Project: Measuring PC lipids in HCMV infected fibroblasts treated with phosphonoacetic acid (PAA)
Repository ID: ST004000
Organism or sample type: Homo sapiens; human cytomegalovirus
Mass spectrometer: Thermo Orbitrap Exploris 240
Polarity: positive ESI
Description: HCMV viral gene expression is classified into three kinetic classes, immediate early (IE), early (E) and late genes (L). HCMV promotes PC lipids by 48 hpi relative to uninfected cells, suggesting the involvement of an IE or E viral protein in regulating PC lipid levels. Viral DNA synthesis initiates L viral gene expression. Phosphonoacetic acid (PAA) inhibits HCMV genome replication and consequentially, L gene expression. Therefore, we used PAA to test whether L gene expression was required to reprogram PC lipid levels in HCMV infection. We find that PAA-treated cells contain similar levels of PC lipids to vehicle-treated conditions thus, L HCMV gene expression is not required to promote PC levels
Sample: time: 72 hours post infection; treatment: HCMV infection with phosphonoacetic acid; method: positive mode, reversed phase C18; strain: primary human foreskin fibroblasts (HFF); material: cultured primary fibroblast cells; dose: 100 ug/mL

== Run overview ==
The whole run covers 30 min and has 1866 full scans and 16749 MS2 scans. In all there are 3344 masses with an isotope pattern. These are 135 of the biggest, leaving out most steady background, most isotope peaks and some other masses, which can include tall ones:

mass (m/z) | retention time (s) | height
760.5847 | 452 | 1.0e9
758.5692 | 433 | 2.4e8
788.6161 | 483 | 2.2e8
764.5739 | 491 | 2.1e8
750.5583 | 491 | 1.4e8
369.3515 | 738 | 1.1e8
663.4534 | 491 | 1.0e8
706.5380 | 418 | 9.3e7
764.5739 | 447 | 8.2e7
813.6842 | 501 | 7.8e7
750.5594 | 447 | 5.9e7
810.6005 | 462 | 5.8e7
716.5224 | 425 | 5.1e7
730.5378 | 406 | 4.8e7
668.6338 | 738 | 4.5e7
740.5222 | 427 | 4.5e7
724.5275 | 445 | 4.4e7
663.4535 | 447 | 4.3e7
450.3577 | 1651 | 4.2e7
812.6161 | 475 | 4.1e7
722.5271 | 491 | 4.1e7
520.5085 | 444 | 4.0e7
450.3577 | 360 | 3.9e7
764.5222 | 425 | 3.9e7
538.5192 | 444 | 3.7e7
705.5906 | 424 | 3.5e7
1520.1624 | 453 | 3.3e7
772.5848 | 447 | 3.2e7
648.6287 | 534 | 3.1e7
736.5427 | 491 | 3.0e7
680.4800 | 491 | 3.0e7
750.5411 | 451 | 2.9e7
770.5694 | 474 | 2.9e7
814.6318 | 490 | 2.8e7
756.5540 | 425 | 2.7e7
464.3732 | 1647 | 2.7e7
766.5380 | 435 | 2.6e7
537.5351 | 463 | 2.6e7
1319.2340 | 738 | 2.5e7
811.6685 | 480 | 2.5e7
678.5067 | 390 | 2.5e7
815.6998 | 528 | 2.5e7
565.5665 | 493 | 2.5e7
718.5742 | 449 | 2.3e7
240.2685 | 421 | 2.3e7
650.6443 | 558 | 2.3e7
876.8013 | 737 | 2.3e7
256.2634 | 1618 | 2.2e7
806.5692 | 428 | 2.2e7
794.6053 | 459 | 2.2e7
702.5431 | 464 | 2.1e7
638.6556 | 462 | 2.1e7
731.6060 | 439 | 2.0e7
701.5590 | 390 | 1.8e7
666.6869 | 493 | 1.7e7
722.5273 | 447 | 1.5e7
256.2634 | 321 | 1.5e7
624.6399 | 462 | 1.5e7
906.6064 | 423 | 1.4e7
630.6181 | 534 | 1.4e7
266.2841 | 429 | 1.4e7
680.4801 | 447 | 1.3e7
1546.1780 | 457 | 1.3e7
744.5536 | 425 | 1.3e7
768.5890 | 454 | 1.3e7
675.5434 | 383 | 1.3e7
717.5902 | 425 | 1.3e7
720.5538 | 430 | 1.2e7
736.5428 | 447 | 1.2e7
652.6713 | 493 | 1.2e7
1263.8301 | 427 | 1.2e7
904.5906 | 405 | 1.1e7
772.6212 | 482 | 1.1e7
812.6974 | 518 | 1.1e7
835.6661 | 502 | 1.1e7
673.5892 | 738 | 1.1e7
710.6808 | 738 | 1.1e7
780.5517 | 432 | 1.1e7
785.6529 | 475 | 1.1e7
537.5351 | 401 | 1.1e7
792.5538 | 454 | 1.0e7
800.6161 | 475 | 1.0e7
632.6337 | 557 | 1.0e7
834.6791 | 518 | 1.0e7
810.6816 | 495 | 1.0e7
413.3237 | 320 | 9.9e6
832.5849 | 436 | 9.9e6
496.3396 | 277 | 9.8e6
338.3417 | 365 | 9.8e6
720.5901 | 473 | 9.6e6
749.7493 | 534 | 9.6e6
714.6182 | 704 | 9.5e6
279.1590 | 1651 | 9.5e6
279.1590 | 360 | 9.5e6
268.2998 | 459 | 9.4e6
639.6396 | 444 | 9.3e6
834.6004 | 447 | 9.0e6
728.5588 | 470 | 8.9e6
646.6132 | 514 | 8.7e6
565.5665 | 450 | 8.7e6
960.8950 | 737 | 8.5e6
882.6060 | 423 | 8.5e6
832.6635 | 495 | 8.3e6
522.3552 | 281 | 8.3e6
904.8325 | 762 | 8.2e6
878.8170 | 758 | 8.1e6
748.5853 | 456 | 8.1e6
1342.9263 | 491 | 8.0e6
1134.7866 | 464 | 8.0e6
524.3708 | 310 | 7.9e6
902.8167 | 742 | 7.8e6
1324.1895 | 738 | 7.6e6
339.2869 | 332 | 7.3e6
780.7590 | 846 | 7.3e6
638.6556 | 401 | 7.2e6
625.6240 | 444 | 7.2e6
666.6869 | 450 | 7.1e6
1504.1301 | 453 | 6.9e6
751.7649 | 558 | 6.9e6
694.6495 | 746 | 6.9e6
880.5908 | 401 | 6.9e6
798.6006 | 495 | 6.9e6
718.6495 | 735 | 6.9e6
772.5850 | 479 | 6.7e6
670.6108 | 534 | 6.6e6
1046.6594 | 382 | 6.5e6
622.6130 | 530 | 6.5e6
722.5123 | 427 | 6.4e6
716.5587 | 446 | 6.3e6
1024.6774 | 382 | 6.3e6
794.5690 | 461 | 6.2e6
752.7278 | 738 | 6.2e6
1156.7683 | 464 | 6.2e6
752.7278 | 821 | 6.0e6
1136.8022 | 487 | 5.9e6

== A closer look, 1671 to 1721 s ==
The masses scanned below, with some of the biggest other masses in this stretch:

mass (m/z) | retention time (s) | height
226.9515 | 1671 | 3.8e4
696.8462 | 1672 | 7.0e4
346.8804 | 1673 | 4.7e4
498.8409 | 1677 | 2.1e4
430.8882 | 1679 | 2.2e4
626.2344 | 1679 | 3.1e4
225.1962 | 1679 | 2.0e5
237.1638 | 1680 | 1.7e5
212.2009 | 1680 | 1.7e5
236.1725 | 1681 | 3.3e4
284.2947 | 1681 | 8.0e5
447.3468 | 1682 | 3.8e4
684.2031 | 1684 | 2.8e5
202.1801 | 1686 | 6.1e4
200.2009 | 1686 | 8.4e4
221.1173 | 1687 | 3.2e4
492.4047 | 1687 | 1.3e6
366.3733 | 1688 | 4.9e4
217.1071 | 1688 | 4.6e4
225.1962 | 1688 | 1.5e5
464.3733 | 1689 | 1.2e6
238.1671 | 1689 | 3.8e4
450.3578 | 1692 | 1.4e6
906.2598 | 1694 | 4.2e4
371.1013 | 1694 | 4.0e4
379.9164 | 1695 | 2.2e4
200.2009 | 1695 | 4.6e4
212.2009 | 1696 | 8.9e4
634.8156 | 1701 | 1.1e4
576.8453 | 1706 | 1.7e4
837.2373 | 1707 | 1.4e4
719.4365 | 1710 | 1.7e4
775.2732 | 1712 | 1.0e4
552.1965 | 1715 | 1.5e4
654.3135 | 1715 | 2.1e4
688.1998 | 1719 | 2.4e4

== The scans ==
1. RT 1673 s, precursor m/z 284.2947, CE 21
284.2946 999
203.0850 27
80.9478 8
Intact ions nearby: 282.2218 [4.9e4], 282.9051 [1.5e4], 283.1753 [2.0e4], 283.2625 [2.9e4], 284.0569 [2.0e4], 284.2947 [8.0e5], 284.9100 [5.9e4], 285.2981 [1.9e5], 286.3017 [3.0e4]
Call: Composition C18H38NO+; not identified further. Possibly formed in the source.

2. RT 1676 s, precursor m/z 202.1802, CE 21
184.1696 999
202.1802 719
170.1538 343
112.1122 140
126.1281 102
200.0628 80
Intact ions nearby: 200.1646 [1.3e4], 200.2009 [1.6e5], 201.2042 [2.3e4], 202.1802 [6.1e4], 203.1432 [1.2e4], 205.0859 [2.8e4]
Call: Likely formula C11H23NO2 ([M+H]+, ion C11H24NO2+). Confidence 0.97.
Fragment ions:
  202.1802 = C11H24NO2+ (precursor)
  184.1696 = C11H22NO+ (H2O lost)
  170.1538 = C10H20NO+ (CH4O lost)
  126.1281 = C8H16N+ (C3H8O2 lost)
  112.1122 = C7H14N+ (C4H10O2 lost)
Structure candidates for C11H23NO2 [M+H]+, most likely first:
  0.11 11-aminoundecanoicacid, NCCCCCCCCCCC(=O)O
  0.89 other

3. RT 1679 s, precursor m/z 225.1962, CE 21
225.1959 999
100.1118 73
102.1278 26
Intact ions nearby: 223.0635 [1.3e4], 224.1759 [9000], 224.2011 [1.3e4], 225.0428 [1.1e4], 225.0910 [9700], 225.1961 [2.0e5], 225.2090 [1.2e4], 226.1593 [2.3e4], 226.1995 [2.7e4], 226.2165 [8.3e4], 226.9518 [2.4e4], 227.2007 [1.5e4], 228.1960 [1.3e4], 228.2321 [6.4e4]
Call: Best structure, with high confidence: Dicyclohexylurea, O=C(NC1CCCCC1)NC1CCCCC1 (C13H24N2O, [M+H]+). Confidence 0.91. Likely class: Organic carbonic acids and derivatives.
Fragment ions:
  225.1959 = C13H25N2O+ (precursor)
  102.1278 = C6H16N+
  100.1118 = C6H14N+ from *NC1CCCCC1
Structure candidates for C13H24N2O [M+H]+, most likely first:
  0.91 Dicyclohexylurea, O=C(NC1CCCCC1)NC1CCCCC1
  0.09 other

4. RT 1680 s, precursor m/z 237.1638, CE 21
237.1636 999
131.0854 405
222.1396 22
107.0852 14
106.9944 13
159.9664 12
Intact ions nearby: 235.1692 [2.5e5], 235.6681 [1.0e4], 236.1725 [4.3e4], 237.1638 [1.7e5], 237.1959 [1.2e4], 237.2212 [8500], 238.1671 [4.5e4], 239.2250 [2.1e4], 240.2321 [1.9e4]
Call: Composition C18H21+; not identified further. Confidence 0.99.
Fragment ions:
  237.1636 = C18H21+ (precursor)
  131.0854 = C10H11+

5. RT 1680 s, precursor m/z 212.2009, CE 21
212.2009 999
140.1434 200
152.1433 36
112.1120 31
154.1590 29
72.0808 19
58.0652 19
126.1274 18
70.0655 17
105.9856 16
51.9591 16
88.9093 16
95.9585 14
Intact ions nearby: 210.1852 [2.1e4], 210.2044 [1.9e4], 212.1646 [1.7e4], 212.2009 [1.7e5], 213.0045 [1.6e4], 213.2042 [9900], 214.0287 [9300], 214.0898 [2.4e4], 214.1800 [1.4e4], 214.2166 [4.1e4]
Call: Composition C13H26NO+; not identified further. Confidence 0.99.
Fragment ions:
  212.2009 = C13H26NO+ (precursor)
  154.1590 = C10H20N+ (C3H6O lost)
  152.1433 = C10H18N+ (C3H8O lost)
  140.1434 = C9H18N+ (C4H8O lost)
  126.1274 = C8H16N+ (C5H10O lost)
  112.1120 = C7H14N+
  72.0808 = C4H10N+
  70.0655 = C4H8N+
  58.0652 = C3H8N+

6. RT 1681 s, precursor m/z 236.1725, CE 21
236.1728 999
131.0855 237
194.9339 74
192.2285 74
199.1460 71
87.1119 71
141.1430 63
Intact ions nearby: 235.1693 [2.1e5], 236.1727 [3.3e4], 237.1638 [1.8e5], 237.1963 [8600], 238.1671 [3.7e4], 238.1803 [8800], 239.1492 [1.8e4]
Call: Tentative composition C15H23O2+. The selected precursor is its M+1 isotope peak.

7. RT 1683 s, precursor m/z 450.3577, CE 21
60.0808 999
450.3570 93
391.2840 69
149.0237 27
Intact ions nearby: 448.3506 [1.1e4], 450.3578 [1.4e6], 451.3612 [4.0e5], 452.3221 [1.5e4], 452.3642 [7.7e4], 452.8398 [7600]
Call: Composition C27H48NO4+; not identified further. Confidence 0.97.
Fragment ions:
  450.3570 = C27H48NO4+ (precursor)
  391.2840 = C24H39O4+ (C3H9N lost)
  60.0808 = C3H10N+

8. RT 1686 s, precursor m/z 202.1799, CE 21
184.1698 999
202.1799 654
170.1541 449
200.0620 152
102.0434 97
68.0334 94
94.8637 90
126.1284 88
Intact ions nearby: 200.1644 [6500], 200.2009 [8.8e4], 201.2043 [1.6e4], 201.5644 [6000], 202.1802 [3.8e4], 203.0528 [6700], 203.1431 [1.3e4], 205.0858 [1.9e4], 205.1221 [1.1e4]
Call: Likely formula C11H23NO2 ([M+H]+, ion C11H24NO2+). Confidence 0.82.
Fragment ions:
  202.1799 = C11H24NO2+ (precursor)
  184.1698 = C11H22NO+ (H2O lost)
  170.1541 = C10H20NO+ (CH4O lost)
  126.1284 = C8H16N+ (C3H8O2 lost)

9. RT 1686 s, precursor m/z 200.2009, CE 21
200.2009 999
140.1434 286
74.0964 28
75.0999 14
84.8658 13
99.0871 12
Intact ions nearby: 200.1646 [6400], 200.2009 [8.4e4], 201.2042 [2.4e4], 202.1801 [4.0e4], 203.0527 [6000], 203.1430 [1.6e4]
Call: Likely formula C12H25NO ([M+H]+, ion C12H26NO+). Confidence 0.81.
Fragment ions:
  200.2009 = C12H26NO+ (precursor)
  140.1434 = C9H18N+ (C3H8O lost)
  74.0964 = C4H12N+

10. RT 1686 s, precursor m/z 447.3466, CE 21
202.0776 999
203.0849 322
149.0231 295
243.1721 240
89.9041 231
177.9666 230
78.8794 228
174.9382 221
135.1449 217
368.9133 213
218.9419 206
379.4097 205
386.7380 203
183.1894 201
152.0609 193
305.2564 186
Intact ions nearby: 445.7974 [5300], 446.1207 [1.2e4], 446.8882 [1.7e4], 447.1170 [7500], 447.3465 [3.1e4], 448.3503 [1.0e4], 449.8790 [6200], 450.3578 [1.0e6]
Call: Tentative composition C28H47O4+. Some main peaks are unassigned, so the spectrum may be mixed.

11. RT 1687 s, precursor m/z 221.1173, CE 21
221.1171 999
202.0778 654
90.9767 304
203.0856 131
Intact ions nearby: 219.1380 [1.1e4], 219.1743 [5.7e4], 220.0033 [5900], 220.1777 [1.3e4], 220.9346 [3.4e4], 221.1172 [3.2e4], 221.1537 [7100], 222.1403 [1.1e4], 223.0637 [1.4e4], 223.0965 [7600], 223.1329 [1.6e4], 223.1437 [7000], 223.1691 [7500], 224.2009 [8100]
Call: Tentative composition C13H17O3+. Possibly formed in the source. The spectrum may be mixed.

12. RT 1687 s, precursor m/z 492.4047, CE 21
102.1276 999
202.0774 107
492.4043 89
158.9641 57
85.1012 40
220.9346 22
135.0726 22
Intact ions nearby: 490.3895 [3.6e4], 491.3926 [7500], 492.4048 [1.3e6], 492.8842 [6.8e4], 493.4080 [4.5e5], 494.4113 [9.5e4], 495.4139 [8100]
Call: Tentative composition C30H54NO4+. Confidence 0.74.
Fragment ions:
  492.4043 = C30H54NO4+ (precursor)
  102.1276 = C6H16N+

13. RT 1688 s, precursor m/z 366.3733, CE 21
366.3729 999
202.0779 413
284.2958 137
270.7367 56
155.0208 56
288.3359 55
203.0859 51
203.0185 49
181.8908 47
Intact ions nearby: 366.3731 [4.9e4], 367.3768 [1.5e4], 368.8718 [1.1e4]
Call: Tentative composition C24H48NO+. This scan alone may not settle the call.

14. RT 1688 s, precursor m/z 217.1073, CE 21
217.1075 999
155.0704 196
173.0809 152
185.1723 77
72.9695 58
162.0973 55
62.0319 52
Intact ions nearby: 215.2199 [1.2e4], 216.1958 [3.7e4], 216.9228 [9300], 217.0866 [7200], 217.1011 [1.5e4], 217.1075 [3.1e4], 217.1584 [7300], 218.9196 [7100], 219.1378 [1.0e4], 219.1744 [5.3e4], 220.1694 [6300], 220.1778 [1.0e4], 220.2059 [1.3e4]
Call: Tentative composition C10H17O5+. This scan alone may not settle the call. Confidence 0.82. The spectrum may be mixed.
Fragment ions:
  217.1075 = C10H17O5+ (precursor)
  173.0809 = C8H13O4+ (C2H4O lost)
  155.0704 = C8H11O3+ (C2H6O2 lost)
Structure candidates for C10H16O5 [M+H]+, most likely first:
  0.10 Lactone G (AA-DEG), O=C1CCCCC(=O)OCCOCCO1
  0.90 other

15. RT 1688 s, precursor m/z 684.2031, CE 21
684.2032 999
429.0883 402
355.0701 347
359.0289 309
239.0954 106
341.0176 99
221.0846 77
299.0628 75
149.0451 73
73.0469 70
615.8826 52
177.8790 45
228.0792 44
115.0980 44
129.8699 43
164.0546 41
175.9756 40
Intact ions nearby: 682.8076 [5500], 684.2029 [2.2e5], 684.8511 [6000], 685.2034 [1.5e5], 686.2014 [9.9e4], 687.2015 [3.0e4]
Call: Likely siloxane background ion. Confidence 0.95.

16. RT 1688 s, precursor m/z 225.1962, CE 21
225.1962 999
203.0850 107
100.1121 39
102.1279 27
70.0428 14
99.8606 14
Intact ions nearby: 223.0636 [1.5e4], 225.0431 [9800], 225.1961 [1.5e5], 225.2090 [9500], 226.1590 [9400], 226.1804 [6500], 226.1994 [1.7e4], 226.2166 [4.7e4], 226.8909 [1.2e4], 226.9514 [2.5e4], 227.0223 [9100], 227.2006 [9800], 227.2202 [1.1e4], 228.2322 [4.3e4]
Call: Tentative composition C13H25N2O+.

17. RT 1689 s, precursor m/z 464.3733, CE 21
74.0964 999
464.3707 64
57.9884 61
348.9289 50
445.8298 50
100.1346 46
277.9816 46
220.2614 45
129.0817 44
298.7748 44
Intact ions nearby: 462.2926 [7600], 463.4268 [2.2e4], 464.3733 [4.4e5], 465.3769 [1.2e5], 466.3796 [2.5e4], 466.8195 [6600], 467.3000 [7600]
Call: Tentative composition C28H50NO4+. This scan alone may not settle the call. Confidence 0.87.
Fragment ions:
  464.3707 = C28H50NO4+ (precursor)
  74.0964 = C4H12N+

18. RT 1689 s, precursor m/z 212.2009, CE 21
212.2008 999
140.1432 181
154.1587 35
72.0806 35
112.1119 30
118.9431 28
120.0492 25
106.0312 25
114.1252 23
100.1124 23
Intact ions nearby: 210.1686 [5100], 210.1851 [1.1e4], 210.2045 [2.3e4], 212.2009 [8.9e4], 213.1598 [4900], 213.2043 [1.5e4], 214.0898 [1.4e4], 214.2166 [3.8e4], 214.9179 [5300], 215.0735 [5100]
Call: Composition C13H26NO+; not identified further. Confidence 1.00.
Fragment ions:
  212.2008 = C13H26NO+ (precursor)
  154.1587 = C10H20N+ (C3H6O lost)
  140.1432 = C9H18N+ (C4H8O lost)
  112.1119 = C7H14N+
  100.1124 = C6H14N+
  72.0806 = C4H10N+

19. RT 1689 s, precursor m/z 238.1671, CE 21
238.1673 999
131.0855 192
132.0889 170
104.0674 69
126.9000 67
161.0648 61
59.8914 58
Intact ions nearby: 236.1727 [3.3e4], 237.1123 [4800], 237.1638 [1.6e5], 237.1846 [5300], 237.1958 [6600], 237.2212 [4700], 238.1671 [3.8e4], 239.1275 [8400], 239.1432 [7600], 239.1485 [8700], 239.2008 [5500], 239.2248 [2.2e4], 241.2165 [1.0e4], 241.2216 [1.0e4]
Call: Tentative composition C18H21+. The selected precursor is its M+1 isotope peak.

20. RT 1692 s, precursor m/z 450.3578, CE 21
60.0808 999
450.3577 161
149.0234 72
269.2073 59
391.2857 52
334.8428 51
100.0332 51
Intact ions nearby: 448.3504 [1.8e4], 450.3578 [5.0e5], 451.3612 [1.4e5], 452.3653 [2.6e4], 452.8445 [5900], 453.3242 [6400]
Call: Composition C27H48NO4+; not identified further. Confidence 0.97.
Fragment ions:
  450.3577 = C27H48NO4+ (precursor)
  149.0234 = C8H5O3+
  60.0808 = C3H10N+

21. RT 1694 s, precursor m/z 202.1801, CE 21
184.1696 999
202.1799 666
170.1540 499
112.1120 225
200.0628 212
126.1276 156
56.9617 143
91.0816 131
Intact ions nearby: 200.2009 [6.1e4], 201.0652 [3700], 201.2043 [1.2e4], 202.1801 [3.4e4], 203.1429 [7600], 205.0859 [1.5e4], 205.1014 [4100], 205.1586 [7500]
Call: Likely formula C11H23NO2 ([M+H]+, ion C11H24NO2+). Confidence 0.96.
Fragment ions:
  202.1799 = C11H24NO2+ (precursor)
  184.1696 = C11H22NO+ (H2O lost)
  170.1540 = C10H20NO+ (CH4O lost)
  126.1276 = C8H16N+ (C3H8O2 lost)
  112.1120 = C7H14N+ (C4H10O2 lost)
Structure candidates for C11H23NO2 [M+H]+, most likely first:
  0.11 11-aminoundecanoicacid, NCCCCCCCCCCC(=O)O
  0.89 other

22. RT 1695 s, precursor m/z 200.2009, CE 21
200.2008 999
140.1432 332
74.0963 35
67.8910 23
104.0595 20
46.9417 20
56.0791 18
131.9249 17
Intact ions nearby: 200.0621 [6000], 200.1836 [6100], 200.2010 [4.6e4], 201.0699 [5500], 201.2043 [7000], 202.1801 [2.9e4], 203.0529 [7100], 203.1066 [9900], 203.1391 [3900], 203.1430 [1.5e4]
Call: Composition C12H26NO+; not identified further. Confidence 1.00.
Fragment ions:
  200.2008 = C12H26NO+ (precursor)
  140.1432 = C9H18N+ (C3H8O lost)
  74.0963 = C4H12N+

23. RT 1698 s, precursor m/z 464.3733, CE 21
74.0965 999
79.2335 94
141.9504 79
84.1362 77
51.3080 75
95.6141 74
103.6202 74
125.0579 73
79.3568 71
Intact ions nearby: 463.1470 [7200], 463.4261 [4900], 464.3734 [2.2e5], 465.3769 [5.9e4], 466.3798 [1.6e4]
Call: Tentative composition C28H50NO4+. This scan alone may not settle the call. Confidence 0.82.
Fragment ions:
  74.0965 = C4H12N+

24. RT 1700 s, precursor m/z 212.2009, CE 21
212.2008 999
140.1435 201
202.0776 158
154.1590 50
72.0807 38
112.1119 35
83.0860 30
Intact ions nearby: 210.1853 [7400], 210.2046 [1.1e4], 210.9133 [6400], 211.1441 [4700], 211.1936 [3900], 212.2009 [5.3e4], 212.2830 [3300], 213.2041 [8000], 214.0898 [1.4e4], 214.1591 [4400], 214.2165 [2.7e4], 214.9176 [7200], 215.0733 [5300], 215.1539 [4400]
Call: Composition C13H26NO+; not identified further. Confidence 0.99.
Fragment ions:
  212.2008 = C13H26NO+ (precursor)
  154.1590 = C10H20N+ (C3H6O lost)
  140.1435 = C9H18N+ (C4H8O lost)
  112.1119 = C7H14N+
  83.0860 = C6H11+
  72.0807 = C4H10N+

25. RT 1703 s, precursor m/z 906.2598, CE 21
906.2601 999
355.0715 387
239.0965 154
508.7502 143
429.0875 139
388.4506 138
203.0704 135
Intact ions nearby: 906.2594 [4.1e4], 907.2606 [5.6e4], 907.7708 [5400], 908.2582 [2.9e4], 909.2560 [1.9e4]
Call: Likely siloxane background ion. This scan alone may not settle the call. Confidence 0.93.

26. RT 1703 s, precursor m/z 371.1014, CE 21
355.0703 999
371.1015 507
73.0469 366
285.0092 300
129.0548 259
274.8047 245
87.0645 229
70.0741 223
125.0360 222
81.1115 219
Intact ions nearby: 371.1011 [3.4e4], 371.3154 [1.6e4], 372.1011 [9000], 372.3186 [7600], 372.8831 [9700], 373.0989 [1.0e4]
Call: Likely siloxane background ion. Confidence 0.95.

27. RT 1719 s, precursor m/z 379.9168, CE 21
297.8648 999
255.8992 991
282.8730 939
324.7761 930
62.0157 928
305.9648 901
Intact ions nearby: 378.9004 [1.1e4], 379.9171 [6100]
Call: Likely inorganic or metal-containing ion. Confidence 0.65.

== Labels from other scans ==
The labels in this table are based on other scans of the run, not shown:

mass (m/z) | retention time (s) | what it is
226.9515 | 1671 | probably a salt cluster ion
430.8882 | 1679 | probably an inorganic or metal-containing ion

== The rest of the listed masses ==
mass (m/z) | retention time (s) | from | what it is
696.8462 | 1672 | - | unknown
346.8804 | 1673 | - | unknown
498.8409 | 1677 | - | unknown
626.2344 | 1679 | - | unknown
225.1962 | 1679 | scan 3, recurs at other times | Dicyclohexylurea, C13H24N2O [M+H]+, usually a lab contaminant (perhaps background, or a peak's tail)
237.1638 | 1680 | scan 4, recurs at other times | C18H21+ (perhaps background, or a peak's tail)
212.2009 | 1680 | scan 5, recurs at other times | C13H26NO+ (perhaps background, or a peak's tail)
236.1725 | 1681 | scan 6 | perhaps an isotope peak of C15H23O2+
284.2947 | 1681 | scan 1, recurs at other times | probably C18H38NO+ (perhaps background, or a peak's tail)
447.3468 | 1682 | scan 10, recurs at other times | tentatively C28H47O4+ (the spectrum may be mixed) (perhaps background, or a peak's tail)
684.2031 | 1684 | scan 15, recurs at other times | probably a siloxane background ion (perhaps background, or a peak's tail)
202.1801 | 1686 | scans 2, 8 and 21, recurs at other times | probably C11H23NO2 [M+H]+ (perhaps background, or a peak's tail)
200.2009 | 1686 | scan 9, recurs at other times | probably C12H25NO [M+H]+ (perhaps background, or a peak's tail)
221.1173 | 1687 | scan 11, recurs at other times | tentatively C13H17O3+ (the spectrum may be mixed) (perhaps background, or a peak's tail)
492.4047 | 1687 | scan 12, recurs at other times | tentatively C30H54NO4+ (perhaps background, or a peak's tail)
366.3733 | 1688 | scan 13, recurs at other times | tentatively C24H48NO+ (perhaps background, or a peak's tail)
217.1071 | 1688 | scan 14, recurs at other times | tentatively C10H17O5+ (the spectrum may be mixed) (perhaps background, or a peak's tail)
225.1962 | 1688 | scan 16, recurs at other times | tentatively C13H25N2O+ (perhaps background, or a peak's tail)
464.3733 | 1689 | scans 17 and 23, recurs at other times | tentatively C28H50NO4+ (perhaps background, or a peak's tail)
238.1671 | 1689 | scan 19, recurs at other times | perhaps an isotope peak of C18H21+ (perhaps background, or a peak's tail)
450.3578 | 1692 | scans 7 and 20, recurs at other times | C27H48NO4+ (perhaps background, or a peak's tail)
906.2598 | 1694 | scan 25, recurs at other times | probably a siloxane background ion (perhaps background, or a peak's tail)
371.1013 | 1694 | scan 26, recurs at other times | probably a siloxane background ion (perhaps background, or a peak's tail)
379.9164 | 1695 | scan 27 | probably an inorganic or metal-containing ion
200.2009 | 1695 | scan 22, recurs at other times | C12H26NO+ (perhaps background, or a peak's tail)
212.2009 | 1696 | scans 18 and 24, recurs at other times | C13H26NO+ (perhaps background, or a peak's tail)
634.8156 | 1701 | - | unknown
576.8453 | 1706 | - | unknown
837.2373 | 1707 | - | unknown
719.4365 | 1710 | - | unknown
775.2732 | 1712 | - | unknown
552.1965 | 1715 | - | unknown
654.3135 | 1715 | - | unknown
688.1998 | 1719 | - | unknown